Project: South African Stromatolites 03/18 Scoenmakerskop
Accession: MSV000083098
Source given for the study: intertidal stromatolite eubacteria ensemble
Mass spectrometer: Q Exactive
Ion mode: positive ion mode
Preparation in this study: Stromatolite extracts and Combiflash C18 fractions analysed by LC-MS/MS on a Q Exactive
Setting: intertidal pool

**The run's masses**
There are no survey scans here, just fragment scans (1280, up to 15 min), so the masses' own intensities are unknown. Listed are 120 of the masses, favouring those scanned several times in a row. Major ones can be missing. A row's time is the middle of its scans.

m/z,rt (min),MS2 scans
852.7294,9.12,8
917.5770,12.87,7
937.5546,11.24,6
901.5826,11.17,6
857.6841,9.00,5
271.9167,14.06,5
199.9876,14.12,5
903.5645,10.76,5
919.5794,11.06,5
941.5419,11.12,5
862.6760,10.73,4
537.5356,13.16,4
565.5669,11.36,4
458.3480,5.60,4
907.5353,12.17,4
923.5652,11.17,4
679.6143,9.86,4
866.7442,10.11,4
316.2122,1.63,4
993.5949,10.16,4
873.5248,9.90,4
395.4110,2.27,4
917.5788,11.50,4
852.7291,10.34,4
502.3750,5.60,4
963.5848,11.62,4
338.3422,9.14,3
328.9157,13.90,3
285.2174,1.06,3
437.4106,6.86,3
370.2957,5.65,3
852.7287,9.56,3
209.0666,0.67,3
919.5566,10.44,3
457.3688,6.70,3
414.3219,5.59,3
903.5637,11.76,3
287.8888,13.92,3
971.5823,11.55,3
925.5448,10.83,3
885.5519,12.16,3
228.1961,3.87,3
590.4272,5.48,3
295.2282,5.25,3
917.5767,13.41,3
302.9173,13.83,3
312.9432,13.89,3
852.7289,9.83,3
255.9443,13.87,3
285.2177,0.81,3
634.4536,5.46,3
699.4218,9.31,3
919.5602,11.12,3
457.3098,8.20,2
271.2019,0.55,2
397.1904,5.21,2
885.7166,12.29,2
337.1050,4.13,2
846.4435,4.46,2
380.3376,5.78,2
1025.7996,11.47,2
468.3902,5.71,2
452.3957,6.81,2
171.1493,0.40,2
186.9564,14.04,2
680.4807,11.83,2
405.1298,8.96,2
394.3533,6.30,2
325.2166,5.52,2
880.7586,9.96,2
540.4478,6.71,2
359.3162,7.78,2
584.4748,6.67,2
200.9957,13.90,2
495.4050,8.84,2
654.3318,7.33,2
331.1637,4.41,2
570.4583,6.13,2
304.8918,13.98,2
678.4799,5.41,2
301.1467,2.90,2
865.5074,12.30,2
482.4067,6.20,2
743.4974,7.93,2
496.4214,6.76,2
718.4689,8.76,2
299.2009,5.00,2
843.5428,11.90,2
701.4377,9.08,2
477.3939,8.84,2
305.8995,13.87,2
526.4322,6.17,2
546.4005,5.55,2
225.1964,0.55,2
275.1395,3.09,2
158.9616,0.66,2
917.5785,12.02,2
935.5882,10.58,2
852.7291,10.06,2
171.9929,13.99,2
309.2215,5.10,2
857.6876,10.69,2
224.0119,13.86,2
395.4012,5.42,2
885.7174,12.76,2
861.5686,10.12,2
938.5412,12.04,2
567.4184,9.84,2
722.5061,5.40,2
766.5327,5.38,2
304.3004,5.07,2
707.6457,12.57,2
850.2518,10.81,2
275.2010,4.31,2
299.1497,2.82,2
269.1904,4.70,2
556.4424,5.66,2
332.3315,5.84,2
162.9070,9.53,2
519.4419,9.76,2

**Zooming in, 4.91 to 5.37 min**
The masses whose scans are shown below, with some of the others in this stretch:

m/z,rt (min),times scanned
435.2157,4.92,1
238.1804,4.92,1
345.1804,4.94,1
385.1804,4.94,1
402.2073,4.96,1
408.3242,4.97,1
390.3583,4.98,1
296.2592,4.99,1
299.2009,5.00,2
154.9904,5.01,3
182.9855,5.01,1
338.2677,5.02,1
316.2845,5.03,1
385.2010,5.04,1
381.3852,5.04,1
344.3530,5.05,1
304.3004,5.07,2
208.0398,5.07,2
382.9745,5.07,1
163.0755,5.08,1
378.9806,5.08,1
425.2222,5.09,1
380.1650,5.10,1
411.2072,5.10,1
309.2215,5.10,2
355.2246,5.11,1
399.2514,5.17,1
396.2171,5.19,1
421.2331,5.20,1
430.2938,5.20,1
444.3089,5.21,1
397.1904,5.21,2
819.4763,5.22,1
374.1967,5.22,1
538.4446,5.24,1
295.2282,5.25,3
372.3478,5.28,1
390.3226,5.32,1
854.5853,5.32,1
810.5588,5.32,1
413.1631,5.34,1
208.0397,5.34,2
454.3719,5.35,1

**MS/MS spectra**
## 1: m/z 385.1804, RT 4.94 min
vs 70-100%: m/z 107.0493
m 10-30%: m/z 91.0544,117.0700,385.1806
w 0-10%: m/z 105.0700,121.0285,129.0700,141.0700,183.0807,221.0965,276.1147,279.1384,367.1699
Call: Level 4: C26H25O3+.
Assigned peaks:
385.1806 = C26H25O3+ (precursor)
279.1384 = C19H19O2+
221.0965 = C16H13O+
141.0700 = C11H9+
117.0700 = C9H9+
107.0493 = C7H7O+
105.0700 = C8H9+
91.0544 = C7H7+

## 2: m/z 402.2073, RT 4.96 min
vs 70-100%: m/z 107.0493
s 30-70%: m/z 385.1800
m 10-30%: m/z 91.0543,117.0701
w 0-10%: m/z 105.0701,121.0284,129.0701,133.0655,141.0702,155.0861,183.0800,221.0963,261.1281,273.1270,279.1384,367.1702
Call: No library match. Ranked ion formulas (unconfirmed): C26H28NO3+ 0.87; C18H32N3O5S+ 0.13. If C26H28NO3+: assigned product ions: 385.1800 C26H25O3+, 367.1702 C26H23O2+, 279.1384 C19H19O2+, 221.0963 C16H13O+, 141.0702 C11H9+, 121.0284 C7H5O2+, 117.0701 C9H9+, 107.0493 C7H7O+, 105.0701 C8H9+, 91.0543 C7H7+. Precursor loses NH3 to 385.1800.

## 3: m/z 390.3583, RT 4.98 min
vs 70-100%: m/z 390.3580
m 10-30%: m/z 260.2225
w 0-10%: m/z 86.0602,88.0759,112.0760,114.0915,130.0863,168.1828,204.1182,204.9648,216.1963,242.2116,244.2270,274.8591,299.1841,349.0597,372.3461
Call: C22H48NO4+; most likely C22H47NO4 as [M+H]+. No structure assigned. (p = 0.99).
Possible structures for C22H47NO4 [M+H]+ (probability):
1-[(2-hydroxy-3-octoxypropyl)amino]-3-octoxypropan-2-ol, CCCCCCCCOCC(O)CNCC(O)COCCCCCCCC, p=0.10
none of these, p=0.90
Assigned peaks:
390.3580 = C22H48NO4+ (precursor)
260.2225 = C14H30NO3+
244.2270 = C14H30NO2+
216.1963 = C12H26NO2+
130.0863 = C6H12NO2+
114.0915 = C6H12NO+
112.0760 = C6H10NO+
88.0759 = C4H10NO+
86.0602 = C4H8NO+

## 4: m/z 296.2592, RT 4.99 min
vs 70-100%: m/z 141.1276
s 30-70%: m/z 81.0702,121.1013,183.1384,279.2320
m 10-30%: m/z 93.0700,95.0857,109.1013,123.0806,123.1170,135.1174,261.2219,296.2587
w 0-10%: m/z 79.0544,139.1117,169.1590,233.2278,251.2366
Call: The ion is C18H34NO2+. (p = 1.00).
Assigned peaks:
296.2587 = C18H34NO2+ (precursor)
279.2320 = C18H31O2+ (loss of NH3)
261.2219 = C18H29O+ (loss of H2O + NH3)
251.2366 = C17H31O+ (loss of CH3NO)
183.1384 = C11H19O2+
169.1590 = C11H21O+
141.1276 = C9H17O+
139.1117 = C9H15O+
135.1174 = C10H15+
123.1170 = C9H15+
123.0806 = C8H11O+
121.1013 = C9H13+
109.1013 = C8H13+
95.0857 = C7H11+
93.0700 = C7H9+
81.0702 = C6H9+
79.0544 = C6H7+

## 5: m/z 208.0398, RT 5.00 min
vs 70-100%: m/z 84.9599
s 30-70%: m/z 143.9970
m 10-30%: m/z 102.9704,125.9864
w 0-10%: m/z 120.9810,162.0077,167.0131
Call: Reads as calcium adduct ion (CaC7H10N3O2+). (p = 0.80)

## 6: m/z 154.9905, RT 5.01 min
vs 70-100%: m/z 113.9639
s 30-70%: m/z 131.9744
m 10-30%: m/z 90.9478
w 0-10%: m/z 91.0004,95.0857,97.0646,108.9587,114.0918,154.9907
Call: Reads as iron adduct ion (FeC4H7N2O+). (p = 0.92)

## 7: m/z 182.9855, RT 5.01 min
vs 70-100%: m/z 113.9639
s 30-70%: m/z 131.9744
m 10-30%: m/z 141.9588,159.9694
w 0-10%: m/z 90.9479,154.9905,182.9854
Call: Reads as inorganic or metal-containing ion. (p = 0.80)

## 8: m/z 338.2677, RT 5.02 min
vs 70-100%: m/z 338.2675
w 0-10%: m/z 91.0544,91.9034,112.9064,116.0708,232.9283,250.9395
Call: The ion is C18H37NNaO3+. This ion alone may not settle the call.

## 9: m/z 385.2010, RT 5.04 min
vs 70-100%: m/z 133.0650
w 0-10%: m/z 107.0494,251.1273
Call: The ion is C23H29O5+. (p = 0.99).
Assigned peaks:
133.0650 = C9H9O+

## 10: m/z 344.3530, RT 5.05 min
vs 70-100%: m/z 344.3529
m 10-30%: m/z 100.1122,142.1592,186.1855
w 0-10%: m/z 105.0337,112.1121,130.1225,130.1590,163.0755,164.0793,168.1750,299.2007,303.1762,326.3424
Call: C21H46NO2+; most likely C21H45NO2 as [M+H]+. No structure assigned. (p = 0.88).
Possible structures for C21H45NO2 [M+H]+ (probability):
CCCCCCCCCCOCC(O)CN(CCCC)CCCC (in silico), p=0.11
none of these, p=0.89
Assigned peaks:
344.3529 = C21H46NO2+ (precursor)
326.3424 = C21H44NO+ (loss of H2O)
186.1855 = C11H24NO+
168.1750 = C11H22N+
142.1592 = C9H20N+
130.1590 = C8H20N+
130.1225 = C7H16NO+
100.1122 = C6H14N+

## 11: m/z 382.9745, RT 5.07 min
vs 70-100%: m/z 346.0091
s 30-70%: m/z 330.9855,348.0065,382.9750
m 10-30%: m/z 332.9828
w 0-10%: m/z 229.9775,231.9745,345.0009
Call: Ion formula probably C12H8Cl2F3N4OS+. Some main peaks are unassigned, so the spectrum may be mixed.

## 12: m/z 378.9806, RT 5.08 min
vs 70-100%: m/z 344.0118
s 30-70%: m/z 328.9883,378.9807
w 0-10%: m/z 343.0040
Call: Ion formula probably C17H10Cl3N2O2+. (p = 0.83).
Assigned peaks:
378.9807 = C17H10Cl3N2O2+ (precursor)
344.0118 = C17H10Cl2N2O2+•
328.9883 = C16H7Cl2N2O2+ (loss of CH3Cl)

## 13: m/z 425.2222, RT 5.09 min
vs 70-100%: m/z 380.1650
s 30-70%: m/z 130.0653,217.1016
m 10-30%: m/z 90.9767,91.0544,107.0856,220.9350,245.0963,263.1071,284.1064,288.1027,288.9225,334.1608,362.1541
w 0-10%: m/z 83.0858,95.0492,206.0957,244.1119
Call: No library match. Ranked ion formulas (unconfirmed): C28H29N2O2+ 0.14. Precursor loses C2H7N to 380.1650. By mass alone: 130.0653 C9H8N+, 107.0856 C8H11+, 95.0492 C6H7O+, 91.0544 C7H7+, 83.0858 C6H11+. Often a marker: 130.0653 (indole methylene), 91.0544 (benzyl or tropylium); isomers are possible.

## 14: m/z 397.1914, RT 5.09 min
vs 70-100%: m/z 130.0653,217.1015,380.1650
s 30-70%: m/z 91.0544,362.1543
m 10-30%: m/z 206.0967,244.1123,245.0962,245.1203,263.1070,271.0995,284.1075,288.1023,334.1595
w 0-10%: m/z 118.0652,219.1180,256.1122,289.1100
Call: The ion is C26H25N2O2+. (p = 0.98).
Assigned peaks:
380.1650 = C26H22NO2+ (loss of NH3)
362.1543 = C26H20NO+ (loss of H2O + NH3)
334.1595 = C25H20N+ (loss of CH5NO2)
288.1023 = C19H14NO2+
284.1075 = C20H14NO+
271.0995 = C19H13NO+•
263.1070 = C18H15O2+
256.1122 = C19H14N+
245.1203 = C18H15N+•
245.0962 = C18H13O+
244.1123 = C18H14N+
219.1180 = C17H15+
217.1015 = C17H13+
206.0967 = C15H12N+
130.0653 = C9H8N+
118.0652 = C8H8N+
91.0544 = C7H7+

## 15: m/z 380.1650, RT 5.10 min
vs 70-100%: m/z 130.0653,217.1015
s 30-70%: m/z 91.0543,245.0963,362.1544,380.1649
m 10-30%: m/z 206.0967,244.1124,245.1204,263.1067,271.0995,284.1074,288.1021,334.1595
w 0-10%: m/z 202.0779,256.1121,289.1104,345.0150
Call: The ion is C26H22NO2+. (p = 0.98).
Assigned peaks:
380.1649 = C26H22NO2+ (precursor)
362.1544 = C26H20NO+ (loss of H2O)
334.1595 = C25H20N+ (loss of CH2O2)
288.1021 = C19H14NO2+ (loss of C7H8)
284.1074 = C20H14NO+ (loss of C6H8O)
271.0995 = C19H13NO+•
263.1067 = C18H15O2+
256.1121 = C19H14N+
245.1204 = C18H15N+•
245.0963 = C18H13O+
244.1124 = C18H14N+
217.1015 = C17H13+
206.0967 = C15H12N+
130.0653 = C9H8N+
91.0543 = C7H7+

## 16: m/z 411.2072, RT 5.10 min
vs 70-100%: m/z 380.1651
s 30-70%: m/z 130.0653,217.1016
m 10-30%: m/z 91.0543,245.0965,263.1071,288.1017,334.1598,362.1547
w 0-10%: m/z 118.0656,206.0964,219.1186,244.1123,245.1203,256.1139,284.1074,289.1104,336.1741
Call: C27H27N2O2+; most likely C27H26N2O2 as [M+H]+. No structure assigned. (p = 0.94).
Assigned peaks:
380.1651 = C26H22NO2+ (loss of CH5N)
362.1547 = C26H20NO+
336.1741 = C25H22N+ (loss of C2H5NO2)
334.1598 = C25H20N+ (loss of C2H7NO2)
288.1017 = C19H14NO2+
284.1074 = C20H14NO+
263.1071 = C18H15O2+
245.0965 = C18H13O+
244.1123 = C18H14N+
217.1016 = C17H13+
206.0964 = C15H12N+
130.0653 = C9H8N+
118.0656 = C8H8N+
91.0543 = C7H7+

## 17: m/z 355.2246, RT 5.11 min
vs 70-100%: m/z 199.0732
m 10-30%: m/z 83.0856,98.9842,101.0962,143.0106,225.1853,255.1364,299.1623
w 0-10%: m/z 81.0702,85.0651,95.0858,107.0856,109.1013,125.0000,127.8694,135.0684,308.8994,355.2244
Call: C16H36O6P+; most likely C16H35O6P as [M+H]+. No structure assigned. (p = 0.97). Class: Organic phosphoric acids and derivatives.
Possible structures for C16H35O6P [M+H]+ (probability):
CCCCOCCOP(=O)(OCCCC)OCCOCCCC (in silico), p=0.22
none of these, p=0.78
Assigned peaks:
355.2244 = C16H36O6P+ (precursor)
299.1623 = C12H28O6P+ (loss of C4H8)
255.1364 = C10H24O5P+
225.1853 = C14H25O2+
199.0732 = C6H16O5P+
143.0106 = C2H8O5P+
125.0000 = C2H6O4P+
109.1013 = C8H13+
107.0856 = C8H11+
101.0962 = C6H13O+
98.9842 = H4O4P+
95.0858 = C7H11+
83.0856 = C6H11+
81.0702 = C6H9+

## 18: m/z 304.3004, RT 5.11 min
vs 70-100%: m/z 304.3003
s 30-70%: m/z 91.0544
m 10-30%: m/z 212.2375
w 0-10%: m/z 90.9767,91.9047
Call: [M]+ of C21H38N; probably Benzododecinium, CCCCCCCCCCCC[N+](C)(C)Cc1ccccc1 or a near isomer. (p = 0.82). Class: Benzene and substituted derivatives.
Assigned peaks:
304.3003 = C21H38N+ (precursor)
212.2375 = C14H30N+ (loss of C7H8)
91.0544 = C7H7+

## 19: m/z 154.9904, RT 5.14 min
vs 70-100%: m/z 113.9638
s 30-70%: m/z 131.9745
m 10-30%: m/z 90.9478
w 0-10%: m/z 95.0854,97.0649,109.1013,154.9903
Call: Reads as iron adduct ion (FeC4H7N2O+). (p = 0.92)

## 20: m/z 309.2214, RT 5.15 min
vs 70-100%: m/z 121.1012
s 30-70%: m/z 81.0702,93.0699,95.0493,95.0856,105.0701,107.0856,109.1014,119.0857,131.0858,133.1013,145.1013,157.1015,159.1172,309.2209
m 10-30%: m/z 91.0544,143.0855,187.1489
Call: The ion is C22H29O+. (p = 0.97).
Assigned peaks:
309.2209 = C22H29O+ (precursor)
187.1489 = C14H19+
159.1172 = C12H15+
157.1015 = C12H13+
145.1013 = C11H13+
143.0855 = C11H11+
133.1013 = C10H13+
131.0858 = C10H11+
121.1012 = C9H13+
119.0857 = C9H11+
109.1014 = C8H13+
107.0856 = C8H11+
105.0701 = C8H9+
95.0856 = C7H11+
95.0493 = C6H7O+
93.0699 = C7H9+
91.0544 = C7H7+
81.0702 = C6H9+

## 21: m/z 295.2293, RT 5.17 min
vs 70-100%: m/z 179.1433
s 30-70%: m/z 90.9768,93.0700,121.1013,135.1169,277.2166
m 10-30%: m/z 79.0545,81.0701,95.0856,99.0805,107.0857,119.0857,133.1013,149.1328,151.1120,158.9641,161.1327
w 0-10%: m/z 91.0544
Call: Ion formula probably C18H31O3+. (p = 0.80).
Assigned peaks:
277.2166 = C18H29O2+ (loss of H2O)
179.1433 = C12H19O+
161.1327 = C12H17+
151.1120 = C10H15O+
149.1328 = C11H17+
135.1169 = C10H15+
133.1013 = C10H13+
121.1013 = C9H13+
119.0857 = C9H11+
107.0857 = C8H11+
99.0805 = C6H11O+
95.0856 = C7H11+
93.0700 = C7H9+
91.0544 = C7H7+
81.0701 = C6H9+
79.0545 = C6H7+

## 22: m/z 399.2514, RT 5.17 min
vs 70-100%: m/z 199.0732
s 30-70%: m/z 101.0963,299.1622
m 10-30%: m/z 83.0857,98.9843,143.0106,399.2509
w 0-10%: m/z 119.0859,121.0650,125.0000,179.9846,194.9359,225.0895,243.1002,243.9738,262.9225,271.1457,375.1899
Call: Formula C18H39O7P, ion [M+H]+. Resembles Tri(butoxyethyl)phosphate (CCCCOCCOP(=O)(OCCOCCCC)OCCOCCCC) but not peak for peak; possibly an isomer.
Assigned peaks:
399.2509 = C18H40O7P+ (precursor)
299.1622 = C12H28O6P+
243.1002 = C8H20O6P+
225.0895 = C8H18O5P+
199.0732 = C6H16O5P+
143.0106 = C2H8O5P+
125.0000 = C2H6O4P+
101.0963 = C6H13O+
98.9843 = H4O4P+
83.0857 = C6H11+

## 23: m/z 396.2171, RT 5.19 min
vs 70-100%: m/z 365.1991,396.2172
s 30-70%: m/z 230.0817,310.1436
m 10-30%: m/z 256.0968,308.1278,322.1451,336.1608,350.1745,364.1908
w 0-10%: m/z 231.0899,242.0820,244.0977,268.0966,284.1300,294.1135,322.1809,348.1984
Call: Ion formula probably C24H30NO4+. (p = 0.89).
Assigned peaks:
396.2172 = C24H30NO4+ (precursor)
365.1991 = C23H27NO3+•
364.1908 = C23H26NO3+ (loss of CH4O)
350.1745 = C22H24NO3+ (loss of C2H6O)
336.1608 = C21H22NO3+ (loss of C3H8O)
322.1809 = C21H24NO2+ (loss of C3H6O2)
322.1451 = C20H20NO3+ (loss of C4H10O)
310.1436 = C19H20NO3+ (loss of C5H10O)
308.1278 = C19H18NO3+ (loss of C5H12O)
294.1135 = C18H16NO3+
268.0966 = C16H14NO3+
256.0968 = C15H14NO3+
244.0977 = C14H14NO3+
242.0820 = C14H12NO3+
230.0817 = C13H12NO3+

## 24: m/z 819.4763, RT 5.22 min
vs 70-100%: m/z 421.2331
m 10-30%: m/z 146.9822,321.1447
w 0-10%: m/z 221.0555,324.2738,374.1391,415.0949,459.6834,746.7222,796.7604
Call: Appears at about the same time as scan 22, and together they fit one molecule, C18H39O7P, as [M+H]+ there and [2M+Na]+ here. The ion is then C36H78NaO14P2+.
Assigned peaks:
421.2331 = C18H39NaO7P+
321.1447 = C12H27NaO6P+
221.0555 = C6H15NaO5P+

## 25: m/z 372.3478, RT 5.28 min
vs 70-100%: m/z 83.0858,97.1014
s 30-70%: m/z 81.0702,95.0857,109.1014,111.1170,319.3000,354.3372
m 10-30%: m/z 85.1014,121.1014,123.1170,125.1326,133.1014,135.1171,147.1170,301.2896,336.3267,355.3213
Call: The ion is C22H46NO3+. (p = 1.00).
Assigned peaks:
355.3213 = C22H43O3+ (loss of NH3)
354.3372 = C22H44NO2+ (loss of H2O)
336.3267 = C22H42NO+ (loss of 2 H2O)
319.3000 = C22H39O+ (loss of 2 H2O + NH3)
301.2896 = C22H37+
147.1170 = C11H15+
135.1171 = C10H15+
133.1014 = C10H13+
125.1326 = C9H17+
123.1170 = C9H15+
121.1014 = C9H13+
111.1170 = C8H15+
109.1014 = C8H13+
97.1014 = C7H13+
95.0857 = C7H11+
85.1014 = C6H13+
83.0858 = C6H11+
81.0702 = C6H9+

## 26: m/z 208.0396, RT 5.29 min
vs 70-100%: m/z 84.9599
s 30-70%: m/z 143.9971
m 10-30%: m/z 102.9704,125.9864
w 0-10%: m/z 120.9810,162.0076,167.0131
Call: Reads as calcium adduct ion (CaC7H10N3O2+). (p = 0.80)

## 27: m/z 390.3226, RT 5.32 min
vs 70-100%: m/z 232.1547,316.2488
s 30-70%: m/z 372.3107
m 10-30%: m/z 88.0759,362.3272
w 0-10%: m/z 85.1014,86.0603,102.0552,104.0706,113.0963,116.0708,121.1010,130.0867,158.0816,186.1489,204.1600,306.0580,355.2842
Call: C21H44NO5+; most likely C21H43NO5 as [M+H]+. No structure assigned. (p = 0.74).
Assigned peaks:
372.3107 = C21H42NO4+ (loss of H2O)
362.3272 = C20H44NO4+ (loss of CO)
355.2842 = C21H39O4+ (loss of H2O + NH3)
316.2488 = C17H34NO4+ (loss of C4H10O)
232.1547 = C11H22NO4+
186.1489 = C10H20NO2+
158.0816 = C7H12NO3+
130.0867 = C6H12NO2+
116.0708 = C5H10NO2+
113.0963 = C7H13O+
104.0706 = C4H10NO2+
102.0552 = C4H8NO2+
88.0759 = C4H10NO+
86.0603 = C4H8NO+
85.1014 = C6H13+

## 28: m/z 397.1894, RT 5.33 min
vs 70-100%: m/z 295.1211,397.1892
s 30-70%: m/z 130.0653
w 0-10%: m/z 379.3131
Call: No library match. Ranked ion formulas (unconfirmed): C20H30ClN2O4+ 0.12. By mass alone: 130.0653 C9H8N+. Often a marker: 130.0653 (indole methylene); isomers are possible.

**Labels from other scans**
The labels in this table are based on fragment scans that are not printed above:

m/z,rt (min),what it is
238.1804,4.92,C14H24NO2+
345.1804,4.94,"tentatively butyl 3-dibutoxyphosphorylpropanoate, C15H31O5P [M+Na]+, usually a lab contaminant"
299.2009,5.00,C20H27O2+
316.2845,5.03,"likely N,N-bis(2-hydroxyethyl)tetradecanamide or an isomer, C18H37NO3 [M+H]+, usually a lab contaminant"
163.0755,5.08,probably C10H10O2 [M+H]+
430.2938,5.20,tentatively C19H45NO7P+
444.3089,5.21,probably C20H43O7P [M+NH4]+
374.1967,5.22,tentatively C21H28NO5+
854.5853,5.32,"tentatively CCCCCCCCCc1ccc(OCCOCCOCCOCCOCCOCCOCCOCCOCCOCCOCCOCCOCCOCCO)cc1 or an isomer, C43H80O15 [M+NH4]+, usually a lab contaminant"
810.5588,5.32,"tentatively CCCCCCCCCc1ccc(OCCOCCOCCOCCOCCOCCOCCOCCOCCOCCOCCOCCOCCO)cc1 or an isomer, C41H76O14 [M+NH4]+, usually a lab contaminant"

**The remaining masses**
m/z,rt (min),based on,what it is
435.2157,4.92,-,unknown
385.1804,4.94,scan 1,C26H25O3+
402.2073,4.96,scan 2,unknown
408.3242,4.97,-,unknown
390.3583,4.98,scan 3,probably C22H47NO4 [M+H]+
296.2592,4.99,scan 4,C18H34NO2+
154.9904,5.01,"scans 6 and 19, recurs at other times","probably an iron adduct ion (perhaps background, or a peak's tail)"
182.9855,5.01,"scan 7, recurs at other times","probably an inorganic or metal-containing ion (perhaps background, or a peak's tail)"
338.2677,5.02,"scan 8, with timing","probably [M+Na]+ of the molecule that gives 316.2845 (likely N,N-bis(2-hydroxyethyl)tetradecanamide or an isomer), usually a lab contaminant"
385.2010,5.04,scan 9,C23H29O5+
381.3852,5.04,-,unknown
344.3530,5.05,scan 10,probably C21H45NO2 [M+H]+
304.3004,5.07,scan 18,"likely Benzododecinium or an isomer, C21H38N [M]+, usually a lab contaminant"
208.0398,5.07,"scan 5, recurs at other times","probably a calcium adduct ion (perhaps background, or a peak's tail)"
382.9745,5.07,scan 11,tentatively C12H8Cl2F3N4OS+ (the spectrum may be mixed)
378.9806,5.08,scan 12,tentatively C17H10Cl3N2O2+
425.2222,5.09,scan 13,unknown
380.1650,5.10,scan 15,C26H22NO2+
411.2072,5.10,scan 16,probably C27H26N2O2 [M+H]+
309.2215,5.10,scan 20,C22H29O+
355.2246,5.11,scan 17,probably C16H35O6P [M+H]+
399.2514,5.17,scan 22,"tentatively Tri(butoxyethyl)phosphate or an isomer, C18H39O7P [M+H]+, usually a lab contaminant"
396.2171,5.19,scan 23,tentatively C24H30NO4+
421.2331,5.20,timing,"probably [M+Na]+ of the molecule that gives 399.2514 (tentatively Tri(butoxyethyl)phosphate or an isomer), usually a lab contaminant"
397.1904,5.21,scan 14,C26H25N2O2+
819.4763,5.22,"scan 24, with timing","probably [2M+Na]+ of the molecule that gives 399.2514 (tentatively Tri(butoxyethyl)phosphate or an isomer), usually a lab contaminant"
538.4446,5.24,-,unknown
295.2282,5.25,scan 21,tentatively C18H31O3+
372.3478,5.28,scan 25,C22H46NO3+
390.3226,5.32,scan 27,probably C21H43NO5 [M+H]+
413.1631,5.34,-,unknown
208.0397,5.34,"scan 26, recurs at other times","probably a calcium adduct ion (perhaps background, or a peak's tail)"
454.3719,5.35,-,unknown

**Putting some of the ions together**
- At 5.03 min, 2 masses probably come from one molecule, likely N,N-bis(2-hydroxyethyl)tetradecanamide or an isomer (C18H37NO3), usually a lab contaminant: 316.2845 [M+H]+ and 338.2677 [M+Na]+.
- At 5.17 min, 3 masses probably come from one molecule, tentatively Tri(butoxyethyl)phosphate or an isomer (C18H39O7P), usually a lab contaminant: 399.2514 [M+H]+, 421.2331 [M+Na]+ and 819.4763 [2M+Na]+.